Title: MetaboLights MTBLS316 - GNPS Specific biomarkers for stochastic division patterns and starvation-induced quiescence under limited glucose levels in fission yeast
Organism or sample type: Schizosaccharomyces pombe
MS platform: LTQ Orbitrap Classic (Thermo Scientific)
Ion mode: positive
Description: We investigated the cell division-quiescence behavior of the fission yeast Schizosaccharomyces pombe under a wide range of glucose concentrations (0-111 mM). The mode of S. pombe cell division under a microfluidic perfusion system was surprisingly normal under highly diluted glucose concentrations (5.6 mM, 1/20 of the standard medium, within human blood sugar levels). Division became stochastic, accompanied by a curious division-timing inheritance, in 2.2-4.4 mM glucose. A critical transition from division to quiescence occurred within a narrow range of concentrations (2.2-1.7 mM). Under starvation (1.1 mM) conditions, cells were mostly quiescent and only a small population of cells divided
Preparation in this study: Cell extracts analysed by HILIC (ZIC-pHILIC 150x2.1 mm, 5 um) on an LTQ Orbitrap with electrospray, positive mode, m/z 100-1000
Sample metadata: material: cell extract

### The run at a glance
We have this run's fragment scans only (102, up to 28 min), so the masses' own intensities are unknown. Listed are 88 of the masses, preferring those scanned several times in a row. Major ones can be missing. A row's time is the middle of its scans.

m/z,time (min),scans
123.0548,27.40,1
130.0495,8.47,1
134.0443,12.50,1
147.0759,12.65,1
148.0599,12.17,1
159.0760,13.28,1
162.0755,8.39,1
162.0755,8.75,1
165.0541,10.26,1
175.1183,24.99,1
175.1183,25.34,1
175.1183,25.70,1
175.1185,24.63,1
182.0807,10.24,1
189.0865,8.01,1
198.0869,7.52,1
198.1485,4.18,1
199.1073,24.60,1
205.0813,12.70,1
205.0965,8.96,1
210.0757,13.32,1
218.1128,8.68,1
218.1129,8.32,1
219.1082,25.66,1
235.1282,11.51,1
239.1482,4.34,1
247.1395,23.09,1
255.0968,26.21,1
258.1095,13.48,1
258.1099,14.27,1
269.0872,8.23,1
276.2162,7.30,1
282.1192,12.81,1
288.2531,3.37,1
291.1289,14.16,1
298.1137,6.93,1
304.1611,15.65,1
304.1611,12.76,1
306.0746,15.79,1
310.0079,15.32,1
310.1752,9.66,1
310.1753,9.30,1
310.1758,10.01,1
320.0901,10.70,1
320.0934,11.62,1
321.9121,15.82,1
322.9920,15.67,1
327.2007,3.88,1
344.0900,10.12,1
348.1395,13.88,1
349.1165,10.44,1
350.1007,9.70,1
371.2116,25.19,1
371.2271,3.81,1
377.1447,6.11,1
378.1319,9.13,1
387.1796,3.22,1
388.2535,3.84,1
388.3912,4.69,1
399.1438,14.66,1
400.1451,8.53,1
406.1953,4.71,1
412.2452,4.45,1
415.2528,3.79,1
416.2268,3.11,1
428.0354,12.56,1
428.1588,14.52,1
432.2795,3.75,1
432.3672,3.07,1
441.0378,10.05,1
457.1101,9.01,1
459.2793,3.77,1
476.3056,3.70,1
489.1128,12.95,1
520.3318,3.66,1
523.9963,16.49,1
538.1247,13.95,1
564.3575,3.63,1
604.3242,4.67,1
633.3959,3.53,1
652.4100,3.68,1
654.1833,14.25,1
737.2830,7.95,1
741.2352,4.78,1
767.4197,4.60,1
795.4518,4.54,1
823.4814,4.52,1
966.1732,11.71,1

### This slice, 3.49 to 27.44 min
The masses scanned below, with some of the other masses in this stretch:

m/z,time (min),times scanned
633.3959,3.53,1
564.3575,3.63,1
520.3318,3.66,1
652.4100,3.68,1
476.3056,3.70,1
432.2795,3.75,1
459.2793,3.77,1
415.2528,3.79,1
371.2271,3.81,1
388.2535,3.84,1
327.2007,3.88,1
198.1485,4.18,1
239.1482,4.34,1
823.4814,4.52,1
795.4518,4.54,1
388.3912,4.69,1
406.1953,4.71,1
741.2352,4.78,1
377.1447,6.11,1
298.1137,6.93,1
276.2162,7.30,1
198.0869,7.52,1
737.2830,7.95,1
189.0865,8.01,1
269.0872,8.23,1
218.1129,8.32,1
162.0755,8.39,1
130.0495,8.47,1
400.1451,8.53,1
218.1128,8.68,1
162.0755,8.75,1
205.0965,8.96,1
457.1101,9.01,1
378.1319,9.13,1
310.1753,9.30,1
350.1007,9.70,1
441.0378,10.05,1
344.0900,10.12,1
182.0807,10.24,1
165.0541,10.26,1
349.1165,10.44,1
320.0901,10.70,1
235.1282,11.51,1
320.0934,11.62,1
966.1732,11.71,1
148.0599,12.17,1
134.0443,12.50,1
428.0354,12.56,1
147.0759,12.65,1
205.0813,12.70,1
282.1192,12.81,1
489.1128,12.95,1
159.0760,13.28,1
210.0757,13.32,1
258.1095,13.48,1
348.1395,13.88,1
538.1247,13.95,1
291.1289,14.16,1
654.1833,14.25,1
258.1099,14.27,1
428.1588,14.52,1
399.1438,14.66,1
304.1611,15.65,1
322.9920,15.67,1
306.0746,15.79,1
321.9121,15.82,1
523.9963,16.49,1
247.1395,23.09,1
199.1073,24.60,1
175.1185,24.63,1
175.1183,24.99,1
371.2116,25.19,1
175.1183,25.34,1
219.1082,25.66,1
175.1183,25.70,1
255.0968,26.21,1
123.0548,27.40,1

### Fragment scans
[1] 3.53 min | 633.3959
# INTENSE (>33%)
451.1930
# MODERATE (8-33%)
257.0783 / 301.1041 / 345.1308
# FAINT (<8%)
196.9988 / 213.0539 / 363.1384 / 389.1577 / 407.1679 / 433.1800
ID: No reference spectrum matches. Tentative formulas, best first: C34H58NaO9+ 0.17.

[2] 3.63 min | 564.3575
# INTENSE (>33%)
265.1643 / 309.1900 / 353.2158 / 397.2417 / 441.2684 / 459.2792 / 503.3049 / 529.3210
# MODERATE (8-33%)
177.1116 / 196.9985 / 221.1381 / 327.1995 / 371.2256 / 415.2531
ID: [M+NH4]+ of C24H50O13; best candidate, uncertain: dodecaethylene glycol, OCCOCCOCCOCCOCCOCCOCCOCCOCCOCCOCCOCCO. Estimated probability 0.67. Likely class: Organooxygen compounds.
Structure candidates for C24H50O13 [M+NH4]+, most likely first:
- dodecaethylene glycol, OCCOCCOCCOCCOCCOCCOCCOCCOCCOCCOCCOCCO: 67%
- something else: 33%
Peak assignments:
- 177.1116 C8H17O4+
- 221.1381 C10H21O5+
- 265.1643 C12H25O6+
- 309.1900 C14H29O7+
- 327.1995 C14H31O8+
- 371.2256 C16H35O9+
- 415.2531 C18H39O10+
- 459.2792 C20H43O11+
- 503.3049 C22H47O12+
- 529.3210 C24H49O12+

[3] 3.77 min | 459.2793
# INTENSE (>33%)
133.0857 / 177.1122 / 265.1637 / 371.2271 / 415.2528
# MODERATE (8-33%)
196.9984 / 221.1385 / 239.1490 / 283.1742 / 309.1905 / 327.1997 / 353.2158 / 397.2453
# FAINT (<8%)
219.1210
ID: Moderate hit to decaethylene glycol, OCCOCCOCCOCCOCCOCCOCCOCCOCCOCCO; C20H42O11 as [M+H]+. The formula is firmer than the structure. Compound class: Organic oxygen compounds / Organooxygen compounds.
Peak assignments:
- 133.0857 C6H13O3+
- 177.1122 C8H17O4+
- 219.1210 C10H19O5+
- 221.1385 C10H21O5+
- 239.1490 C10H23O6+
- 265.1637 C12H25O6+
- 283.1742 C12H27O7+
- 309.1905 C14H29O7+
- 327.1997 C14H31O8+
- 353.2158 C16H33O8+
- 371.2271 C16H35O9+
- 415.2528 C18H39O10+

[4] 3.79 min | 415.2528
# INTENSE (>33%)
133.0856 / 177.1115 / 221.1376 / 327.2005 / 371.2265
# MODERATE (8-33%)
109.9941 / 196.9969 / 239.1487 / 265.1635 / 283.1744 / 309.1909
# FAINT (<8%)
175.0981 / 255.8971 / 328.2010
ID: C18H38O10, [M+H]+: Nonaethylene glycol or an isomer (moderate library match). C(CO)OCCOCCOCCOCCOCCOCCOCCOCCO. (Organic oxygen compounds > Organooxygen compounds).
Peak assignments:
- 133.0856 C6H13O3+
- 177.1115 C8H17O4+
- 221.1376 C10H21O5+
- 239.1487 C10H23O6+
- 265.1635 C12H25O6+
- 283.1744 C12H27O7+
- 309.1909 C14H29O7+
- 327.2005 C14H31O8+
- 371.2265 C16H35O9+

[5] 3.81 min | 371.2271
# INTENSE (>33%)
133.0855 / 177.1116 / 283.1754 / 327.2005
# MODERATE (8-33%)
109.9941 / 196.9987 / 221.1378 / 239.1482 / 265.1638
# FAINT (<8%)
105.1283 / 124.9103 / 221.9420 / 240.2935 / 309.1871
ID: Composition C16H35O9+; not identified further. Estimated probability 1.00. Likely class: Organooxygen compounds.
Peak assignments:
- 133.0855 C6H13O3+
- 177.1116 C8H17O4+
- 221.1378 C10H21O5+
- 239.1482 C10H23O6+
- 265.1638 C12H25O6+
- 283.1754 C12H27O7+
- 327.2005 C14H31O8+

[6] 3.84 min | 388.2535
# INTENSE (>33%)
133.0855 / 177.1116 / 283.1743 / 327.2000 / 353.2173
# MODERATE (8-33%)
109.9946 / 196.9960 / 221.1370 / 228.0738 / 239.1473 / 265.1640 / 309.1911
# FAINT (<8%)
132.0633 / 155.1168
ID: Composition C16H38NO9+; not identified further. This ion alone may not settle the call. Estimated probability 0.91.
Peak assignments:
- 133.0855 C6H13O3+
- 177.1116 C8H17O4+
- 239.1473 C10H23O6+
- 283.1743 C12H27O7+
- 309.1911 C14H29O7+
- 327.2000 C14H31O8+
- 353.2173 C16H33O8+

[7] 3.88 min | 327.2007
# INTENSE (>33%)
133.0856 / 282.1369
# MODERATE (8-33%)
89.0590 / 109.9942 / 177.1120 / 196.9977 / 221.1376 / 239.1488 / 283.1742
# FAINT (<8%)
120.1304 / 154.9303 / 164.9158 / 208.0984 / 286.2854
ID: heptaethylene glycol, OCCOCCOCCOCCOCCOCCOCCO; C14H30O8, [M+H]+. No standard was run. Estimated probability 0.92. Likely class: Organooxygen compounds.
Structure candidates for C14H30O8 [M+H]+, most likely first:
- heptaethylene glycol, OCCOCCOCCOCCOCCOCCOCCO: 92%
- something else: 8%
Peak assignments:
- 89.0590 C4H9O2+
- 133.0856 C6H13O3+
- 177.1120 C8H17O4+
- 221.1376 C10H21O5+
- 239.1488 C10H23O6+
- 283.1742 C12H27O7+

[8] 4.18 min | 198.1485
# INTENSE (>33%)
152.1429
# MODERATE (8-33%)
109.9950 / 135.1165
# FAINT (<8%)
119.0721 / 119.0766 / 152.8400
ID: Ion C11H20NO2+, likely [M+H]+ of C11H19NO2; structure open. Estimated probability 0.77. Likely class: Carboxylic acids and derivatives.
Peak assignments:
- 135.1165 C10H15+
- 152.1429 C10H18N+

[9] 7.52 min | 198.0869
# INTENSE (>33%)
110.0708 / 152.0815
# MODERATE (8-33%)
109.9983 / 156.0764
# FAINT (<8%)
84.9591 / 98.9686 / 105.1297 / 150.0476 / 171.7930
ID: N-Acetylhistidine, CC(=O)NC(Cc1cnc[nH]1)C(=O)O; C8H11N3O3, [M+H]+. No standard was run. Estimated probability 0.90. Likely class: Carboxylic acids and derivatives.
Structure candidates for C8H11N3O3 [M+H]+, most likely first:
- N-Acetylhistidine, CC(=O)NC(Cc1cnc[nH]1)C(=O)O: 90%
- something else: 10%
Peak assignments:
- 109.9983 C3N3O2+
- 110.0708 C5H8N3+ histidine immonium
- 152.0815 C7H10N3O+
- 156.0764 C6H10N3O2+

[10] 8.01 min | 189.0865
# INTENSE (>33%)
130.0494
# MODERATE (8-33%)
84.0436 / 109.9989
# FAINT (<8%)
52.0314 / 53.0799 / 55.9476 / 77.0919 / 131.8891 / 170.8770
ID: Tentative composition C7H13N2O4+. Estimated probability 0.73.
Structure candidates for C7H12N2O4 [M+H]+, most likely first:
- Aceglutamide, CC(=O)NC(CCC(N)=O)C(=O)O: 21%
- something else: 79%
Peak assignments:
- 84.0436 C4H6NO+
- 130.0494 C5H8NO3+

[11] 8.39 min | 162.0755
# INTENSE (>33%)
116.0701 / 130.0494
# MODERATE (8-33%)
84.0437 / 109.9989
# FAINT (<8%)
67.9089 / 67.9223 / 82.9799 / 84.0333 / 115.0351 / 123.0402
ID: Ion C6H12NO4+, likely [M+H]+ of C6H11NO4; structure open. Estimated probability 0.99. Likely class: Carboxylic acids and derivatives.
Structure candidates for C6H11NO4 [M+H]+, most likely first:
- Glutamic acid gamma methyl ester, COC(=O)CCC(N)C(=O)O: 32%
- something else: 68%
Peak assignments:
- 84.0437 C4H6NO+
- 116.0701 C5H10NO2+
- 130.0494 C5H8NO3+

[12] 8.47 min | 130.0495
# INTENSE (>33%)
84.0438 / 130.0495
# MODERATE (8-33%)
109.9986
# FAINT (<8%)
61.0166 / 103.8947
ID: Ion C5H8NO3+, likely [M+H]+ of C5H7NO3; structure open. Estimated probability 0.93.
Structure candidates for C5H7NO3 [M+H]+, most likely first:
- Pyroglutamic acid, O=C1CCC(C(=O)O)N1: 27%
- something else: 73%
Peak assignments:
- 84.0438 C4H6NO+
- 130.0495 C5H8NO3+ precursor

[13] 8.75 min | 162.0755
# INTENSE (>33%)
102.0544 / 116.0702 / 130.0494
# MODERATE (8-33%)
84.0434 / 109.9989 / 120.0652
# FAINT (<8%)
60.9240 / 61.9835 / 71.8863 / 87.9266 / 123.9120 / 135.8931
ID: Ion C6H12NO4+, likely [M+H]+ of C6H11NO4; structure open. Estimated probability 0.98. Likely class: Carboxylic acids and derivatives.
Peak assignments:
- 84.0434 C4H6NO+
- 102.0544 C4H8NO2+
- 116.0702 C5H10NO2+
- 120.0652 C4H10NO3+
- 130.0494 C5H8NO3+

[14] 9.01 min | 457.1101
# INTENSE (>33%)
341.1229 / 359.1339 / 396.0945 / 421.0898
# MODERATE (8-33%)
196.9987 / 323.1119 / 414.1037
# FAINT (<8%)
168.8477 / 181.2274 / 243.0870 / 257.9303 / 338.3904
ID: Level 2: flavin mononucleotide | C17H21N4O9P | [M+H]+ | Cc1cc2nc3c(=O)[nH]c(=O)nc-3n(CC(O)C(O)C(O)COP(=O)(O)O)c2cc1C. Belongs to Nucleosides, nucleotides, and analogues / Flavin nucleotides.
Peak assignments:
- 359.1339 C17H19N4O5+
- 396.0945 C16H19N3O7P+
- 421.0898 C17H18N4O7P+

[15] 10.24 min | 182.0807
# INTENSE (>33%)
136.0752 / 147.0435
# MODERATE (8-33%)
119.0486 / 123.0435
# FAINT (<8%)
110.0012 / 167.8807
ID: Tyrosine, NC(Cc1ccc(O)cc1)C(=O)O; C9H11NO3, [M+H]+. No standard was run. Estimated probability 0.93. Likely class: Carboxylic acids and derivatives.
Structure candidates for C9H11NO3 [M+H]+, most likely first:
- Tyrosine, NC(Cc1ccc(O)cc1)C(=O)O: 93%
- something else: 7%
Peak assignments:
- 119.0486 C8H7O+
- 123.0435 C7H7O2+
- 136.0752 C8H10NO+ tyrosine immonium
- 147.0435 C9H7O2+

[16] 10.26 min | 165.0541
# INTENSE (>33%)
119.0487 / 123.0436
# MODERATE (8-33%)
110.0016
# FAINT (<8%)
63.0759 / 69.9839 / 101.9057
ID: Composition C9H9O3+; not identified further. Estimated probability 0.97.
Peak assignments:
- 119.0487 C8H7O+
- 123.0436 C7H7O2+

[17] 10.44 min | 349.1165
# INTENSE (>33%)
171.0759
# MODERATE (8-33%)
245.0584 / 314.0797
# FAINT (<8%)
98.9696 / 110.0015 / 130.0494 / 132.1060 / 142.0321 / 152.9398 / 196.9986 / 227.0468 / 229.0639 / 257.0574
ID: Tentative composition C12H21N4O6S+. Estimated probability 0.62.
Peak assignments:
- 130.0494 C5H8NO3+
- 142.0321 C6H8NOS+
- 171.0759 C7H11N2O3+
- 227.0468 C9H11N2O3S+
- 229.0639 C9H13N2O3S+
- 245.0584 C9H13N2O4S+
- 257.0574 C10H13N2O4S+
- 314.0797 C12H16N3O5S+

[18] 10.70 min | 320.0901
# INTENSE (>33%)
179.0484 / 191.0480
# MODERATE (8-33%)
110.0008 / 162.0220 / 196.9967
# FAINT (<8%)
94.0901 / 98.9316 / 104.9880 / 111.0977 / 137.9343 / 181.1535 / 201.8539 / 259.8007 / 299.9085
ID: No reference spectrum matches. No formula scored well. Losses from the precursor: C5H7NO3 to 191.0480.

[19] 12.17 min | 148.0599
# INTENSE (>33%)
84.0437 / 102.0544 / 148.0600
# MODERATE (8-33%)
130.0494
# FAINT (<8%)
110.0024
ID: glutamic acid, NC(CCC(=O)O)C(=O)O; C5H9NO4, [M+H]+. No standard was run. Estimated probability 0.92. Likely class: Carboxylic acids and derivatives.
Structure candidates for C5H9NO4 [M+H]+, most likely first:
- glutamic acid, NC(CCC(=O)O)C(=O)O: 92%
- something else: 8%
Peak assignments:
- 84.0437 C4H6NO+
- 102.0544 C4H8NO2+
- 130.0494 C5H8NO3+
- 148.0600 C5H10NO4+ precursor

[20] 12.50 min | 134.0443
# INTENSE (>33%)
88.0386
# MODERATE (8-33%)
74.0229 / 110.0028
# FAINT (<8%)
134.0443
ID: Ion C4H8NO4+, likely [M+H]+ of C4H7NO4; structure open. Estimated probability 0.97. Likely class: Carboxylic acids and derivatives.
Structure candidates for C4H7NO4 [M+H]+, most likely first:
- Aspartic acid, NC(CC(=O)O)C(=O)O: 38%
- Iminodiacetic acid, O=C(O)CNCC(=O)O: 7%
- something else: 55%
Peak assignments:
- 74.0229 C2H4NO2+
- 88.0386 C3H6NO2+
- 134.0443 C4H8NO4+ precursor

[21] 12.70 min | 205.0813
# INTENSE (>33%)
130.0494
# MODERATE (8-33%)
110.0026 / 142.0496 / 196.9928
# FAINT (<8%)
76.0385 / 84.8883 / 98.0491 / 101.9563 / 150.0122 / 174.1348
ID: Ion C7H13N2O5+, likely [M+H]+ of C7H12N2O5; structure open. Estimated probability 0.97. Likely class: Carboxylic acids and derivatives.
Structure candidates for C7H12N2O5 [M+H]+, most likely first:
- Glutamylglycine, NC(CCC(=O)NCC(=O)O)C(=O)O: 11%
- something else: 89%
Peak assignments:
- 76.0385 C2H6NO2+
- 130.0494 C5H8NO3+
- 142.0496 C6H8NO3+

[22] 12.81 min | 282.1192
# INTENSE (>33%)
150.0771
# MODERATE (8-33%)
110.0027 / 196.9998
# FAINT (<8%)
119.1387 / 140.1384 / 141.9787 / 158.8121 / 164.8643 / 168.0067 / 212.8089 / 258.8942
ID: Tentative composition C11H16N5O4+. Estimated probability 0.86.
Peak assignments:
- 150.0771 C6H8N5+

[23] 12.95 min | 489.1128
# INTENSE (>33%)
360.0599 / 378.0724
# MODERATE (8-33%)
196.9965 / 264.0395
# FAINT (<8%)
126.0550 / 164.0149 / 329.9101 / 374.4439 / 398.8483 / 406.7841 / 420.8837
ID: Composition C14H27N4O11P2+; not identified further. Estimated probability 1.00. Likely class: Pyrimidine nucleotides.
Peak assignments:
- 126.0550 C6H8NO2+

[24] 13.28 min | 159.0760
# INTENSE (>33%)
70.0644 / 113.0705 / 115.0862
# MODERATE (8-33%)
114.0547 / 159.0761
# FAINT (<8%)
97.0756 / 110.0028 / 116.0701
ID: Ion C6H11N2O3+, likely [M+H]+ of C6H10N2O3; structure open. Estimated probability 0.88. Likely class: Carboxylic acids and derivatives.
Structure candidates for C6H10N2O3 [M+H]+, most likely first:
- 3-amino-2-oxopiperidine-1-carboxylic acid, NC1CCCN(C(=O)O)C1=O: 9%
- 2-oxo-1,3-diazepane-4-carboxylic acid, O=C1NCCCC(C(=O)O)N1: 5%
- something else: 86%
Peak assignments:
- 70.0644 C4H8N+
- 97.0756 C5H9N2+
- 113.0705 C5H9N2O+
- 114.0547 C5H8NO2+
- 115.0862 C5H11N2O+
- 159.0761 C6H11N2O3+ precursor

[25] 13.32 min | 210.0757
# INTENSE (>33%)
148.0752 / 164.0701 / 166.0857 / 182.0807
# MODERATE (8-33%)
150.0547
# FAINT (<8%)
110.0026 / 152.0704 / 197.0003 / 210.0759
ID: Ion C10H12NO4+, likely [M+H]+ of C10H11NO4; structure open. Estimated probability 0.92.
Peak assignments:
- 148.0752 C9H10NO+
- 150.0547 C8H8NO2+
- 164.0701 C9H10NO2+
- 166.0857 C9H12NO2+
- 182.0807 C9H12NO3+
- 210.0759 C10H12NO4+ precursor

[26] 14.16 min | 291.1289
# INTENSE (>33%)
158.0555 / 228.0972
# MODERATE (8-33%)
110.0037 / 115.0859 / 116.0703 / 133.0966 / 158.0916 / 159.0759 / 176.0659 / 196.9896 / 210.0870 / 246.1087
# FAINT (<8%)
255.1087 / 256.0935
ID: [M+H]+ of C10H18N4O6, probably Argininosuccinic acid, N=C(NCCCC(N)C(=O)O)NC(CC(=O)O)C(=O)O. Estimated probability 0.72. Likely class: Carboxylic acids and derivatives.
Structure candidates for C10H18N4O6 [M+H]+, most likely first:
- Argininosuccinic acid, N=C(NCCCC(N)C(=O)O)NC(CC(=O)O)C(=O)O: 72%
- something else: 28%
Peak assignments:
- 115.0859 C5H11N2O+
- 116.0703 C5H10NO2+
- 133.0966 C5H13N2O2+
- 158.0555 C5H8N3O3+
- 158.0916 C6H12N3O2+
- 159.0759 C6H11N2O3+
- 176.0659 C5H10N3O4+
- 210.0870 C9H12N3O3+
- 228.0972 C9H14N3O4+
- 246.1087 C9H16N3O5+
- 255.1087 C10H15N4O4+
- 256.0935 C10H14N3O5+

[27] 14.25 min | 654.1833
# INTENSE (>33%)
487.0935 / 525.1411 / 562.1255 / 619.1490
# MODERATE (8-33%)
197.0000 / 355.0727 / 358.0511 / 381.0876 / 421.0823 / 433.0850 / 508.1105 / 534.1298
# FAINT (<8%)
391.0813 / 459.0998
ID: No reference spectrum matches. No formula scored well. Losses from the precursor: H2O + NH3 to 619.1490, C5H7NO3 to 525.1411.

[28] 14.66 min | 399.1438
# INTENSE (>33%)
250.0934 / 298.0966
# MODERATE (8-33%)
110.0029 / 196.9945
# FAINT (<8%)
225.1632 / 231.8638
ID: Composition C15H23N6O5S+; not identified further. Estimated probability 0.94.
Peak assignments:
- 250.0934 C10H12N5O3+
- 298.0966 C11H16N5O3S+

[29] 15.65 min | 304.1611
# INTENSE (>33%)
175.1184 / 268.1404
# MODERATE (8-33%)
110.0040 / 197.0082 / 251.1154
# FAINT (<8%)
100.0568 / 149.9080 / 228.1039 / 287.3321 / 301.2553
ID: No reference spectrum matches. No formula scored well. Losses from the precursor: 2 H2O to 268.1404, C5H7NO3 to 175.1184.

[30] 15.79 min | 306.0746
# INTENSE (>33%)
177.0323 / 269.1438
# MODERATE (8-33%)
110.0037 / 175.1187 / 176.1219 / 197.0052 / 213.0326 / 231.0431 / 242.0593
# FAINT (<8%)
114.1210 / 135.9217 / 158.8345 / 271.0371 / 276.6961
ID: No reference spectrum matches. No formula scored well. Losses from the precursor: CH2O2 + H2O to 242.0593, C2H5NO2 to 231.0431, C5H7NO3 to 177.0323.

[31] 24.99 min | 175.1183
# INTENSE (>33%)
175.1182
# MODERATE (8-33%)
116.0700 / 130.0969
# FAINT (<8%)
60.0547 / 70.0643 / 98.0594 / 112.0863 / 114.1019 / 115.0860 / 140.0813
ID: C6H14N4O2, seen as [M+H]+. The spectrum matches Arginine, N=C(N)NCCCC(N)C(=O)O (MSI level 2). Belongs to Organic acids and derivatives / Carboxylic acids and derivatives.
Peak assignments:
- 70.0643 C4H8N+
- 112.0863 C5H10N3+
- 116.0700 C5H10NO2+
- 130.0969 C5H12N3O+
- 175.1182 C6H15N4O2+ precursor

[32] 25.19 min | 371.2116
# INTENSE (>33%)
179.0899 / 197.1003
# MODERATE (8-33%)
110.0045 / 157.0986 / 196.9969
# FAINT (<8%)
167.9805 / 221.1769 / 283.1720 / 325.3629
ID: Composition C12H28N8NaO4+; not identified further. Estimated probability 0.97. Likely class: Carboxylic acids and derivatives.
Peak assignments:
- 179.0899 C6H12N4NaO+
- 197.1003 C6H14N4NaO2+

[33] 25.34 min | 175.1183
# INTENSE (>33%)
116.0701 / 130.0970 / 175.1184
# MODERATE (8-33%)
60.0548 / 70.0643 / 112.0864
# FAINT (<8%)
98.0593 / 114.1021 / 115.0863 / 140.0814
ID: Tentative: Arginine (C6H14N4O2, [M+H]+), N=C(N)NCCCC(N)C(=O)O, or a close isomer. Compound class: Carboxylic acids and derivatives.
Peak assignments:
- 70.0643 C4H8N+
- 112.0864 C5H10N3+
- 116.0701 C5H10NO2+
- 130.0970 C5H12N3O+
- 175.1184 C6H15N4O2+ precursor

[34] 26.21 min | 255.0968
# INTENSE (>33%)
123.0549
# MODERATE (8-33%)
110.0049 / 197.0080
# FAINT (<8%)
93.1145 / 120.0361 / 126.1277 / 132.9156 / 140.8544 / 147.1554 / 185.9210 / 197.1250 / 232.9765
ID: Tentative composition C11H15N2O5+. Estimated probability 0.90. Likely class: Organooxygen compounds.
Peak assignments:
- 123.0549 C6H7N2O+

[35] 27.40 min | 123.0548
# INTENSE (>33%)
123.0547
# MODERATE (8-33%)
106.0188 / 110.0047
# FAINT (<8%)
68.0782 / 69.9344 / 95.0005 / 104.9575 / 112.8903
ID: Ion C6H7N2O+, likely [M+H]+ of C6H6N2O; structure open.

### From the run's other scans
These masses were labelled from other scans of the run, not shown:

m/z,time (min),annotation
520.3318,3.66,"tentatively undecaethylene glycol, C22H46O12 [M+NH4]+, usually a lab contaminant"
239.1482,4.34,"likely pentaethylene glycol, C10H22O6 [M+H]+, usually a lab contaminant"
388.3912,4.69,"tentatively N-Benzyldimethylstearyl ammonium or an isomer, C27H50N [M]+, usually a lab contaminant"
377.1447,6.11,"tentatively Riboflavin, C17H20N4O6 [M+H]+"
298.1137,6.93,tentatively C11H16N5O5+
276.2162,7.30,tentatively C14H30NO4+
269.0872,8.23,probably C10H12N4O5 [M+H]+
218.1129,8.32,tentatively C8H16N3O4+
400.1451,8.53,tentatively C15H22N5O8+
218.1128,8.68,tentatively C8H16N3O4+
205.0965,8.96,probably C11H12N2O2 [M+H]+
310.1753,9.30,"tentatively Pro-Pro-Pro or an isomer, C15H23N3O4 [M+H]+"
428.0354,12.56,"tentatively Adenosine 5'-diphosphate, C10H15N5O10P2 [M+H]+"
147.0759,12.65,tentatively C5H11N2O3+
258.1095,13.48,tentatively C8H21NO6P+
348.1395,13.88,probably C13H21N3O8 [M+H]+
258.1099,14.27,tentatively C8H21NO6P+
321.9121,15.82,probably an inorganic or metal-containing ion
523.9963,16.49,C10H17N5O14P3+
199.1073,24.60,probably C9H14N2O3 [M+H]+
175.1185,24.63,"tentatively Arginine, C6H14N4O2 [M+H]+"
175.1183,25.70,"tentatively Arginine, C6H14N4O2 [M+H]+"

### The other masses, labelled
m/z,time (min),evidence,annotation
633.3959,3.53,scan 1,unlabelled
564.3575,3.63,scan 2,"tentatively dodecaethylene glycol, C24H50O13 [M+NH4]+, usually a lab contaminant"
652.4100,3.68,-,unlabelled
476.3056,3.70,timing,"probably [M+NH4]+ of the molecule that gives 459.2793 (tentatively decaethylene glycol or an isomer), usually a lab contaminant"
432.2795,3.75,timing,"probably [M+NH4]+ of the molecule that gives 415.2528 (tentatively Nonaethylene glycol or an isomer), usually a lab contaminant"
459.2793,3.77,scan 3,"tentatively decaethylene glycol or an isomer, C20H42O11 [M+H]+, usually a lab contaminant"
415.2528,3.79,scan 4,"tentatively Nonaethylene glycol or an isomer, C18H38O10 [M+H]+, usually a lab contaminant"
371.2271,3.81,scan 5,C16H35O9+
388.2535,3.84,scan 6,"probably C16H38NO9+, in a PEG-type series, so probably a contaminant"
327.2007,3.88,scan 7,"heptaethylene glycol, C14H30O8 [M+H]+, usually a lab contaminant"
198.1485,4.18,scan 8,probably C11H19NO2 [M+H]+
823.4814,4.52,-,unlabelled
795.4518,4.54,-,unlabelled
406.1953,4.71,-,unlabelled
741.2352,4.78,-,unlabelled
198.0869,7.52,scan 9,"N-Acetylhistidine, C8H11N3O3 [M+H]+"
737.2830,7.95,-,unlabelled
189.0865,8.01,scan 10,tentatively C7H13N2O4+
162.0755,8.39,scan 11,probably C6H11NO4 [M+H]+
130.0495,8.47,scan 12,probably C5H7NO3 [M+H]+
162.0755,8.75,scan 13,probably C6H11NO4 [M+H]+
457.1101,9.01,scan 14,"putatively flavin mononucleotide, C17H21N4O9P [M+H]+"
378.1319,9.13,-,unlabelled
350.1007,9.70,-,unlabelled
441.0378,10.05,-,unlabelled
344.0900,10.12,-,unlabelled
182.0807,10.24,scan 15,"Tyrosine, C9H11NO3 [M+H]+"
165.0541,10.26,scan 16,C9H9O3+
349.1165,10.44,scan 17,tentatively C12H21N4O6S+
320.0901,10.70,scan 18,unlabelled
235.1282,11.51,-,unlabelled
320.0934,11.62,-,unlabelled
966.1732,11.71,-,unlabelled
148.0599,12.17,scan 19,"glutamic acid, C5H9NO4 [M+H]+"
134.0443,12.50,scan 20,probably C4H7NO4 [M+H]+
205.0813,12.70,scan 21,probably C7H12N2O5 [M+H]+
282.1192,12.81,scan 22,tentatively C11H16N5O4+
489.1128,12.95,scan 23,C14H27N4O11P2+
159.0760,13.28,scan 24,probably C6H10N2O3 [M+H]+
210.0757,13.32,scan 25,probably C10H11NO4 [M+H]+
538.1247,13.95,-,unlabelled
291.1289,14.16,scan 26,"likely Argininosuccinic acid, C10H18N4O6 [M+H]+"
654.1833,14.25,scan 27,unlabelled
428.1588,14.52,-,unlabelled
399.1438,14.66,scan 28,C15H23N6O5S+
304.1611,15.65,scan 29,unlabelled
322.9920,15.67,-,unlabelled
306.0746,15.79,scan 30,unlabelled
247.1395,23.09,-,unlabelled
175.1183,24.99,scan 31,"putatively Arginine, C6H14N4O2 [M+H]+"
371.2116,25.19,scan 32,C12H28N8NaO4+
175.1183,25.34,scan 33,"tentatively Arginine or an isomer, C6H14N4O2 [M+H]+"
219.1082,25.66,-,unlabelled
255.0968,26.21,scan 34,tentatively C11H15N2O5+
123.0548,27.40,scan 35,probably C6H6N2O [M+H]+

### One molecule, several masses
- At 3.77 min, 2 masses probably come from one molecule, tentatively decaethylene glycol or an isomer (C20H42O11), usually a lab contaminant: 459.2793 [M+H]+ and 476.3056 [M+NH4]+.
- At 3.79 min, 2 masses probably come from one molecule, tentatively Nonaethylene glycol or an isomer (C18H38O10), usually a lab contaminant: 415.2528 [M+H]+ and 432.2795 [M+NH4]+.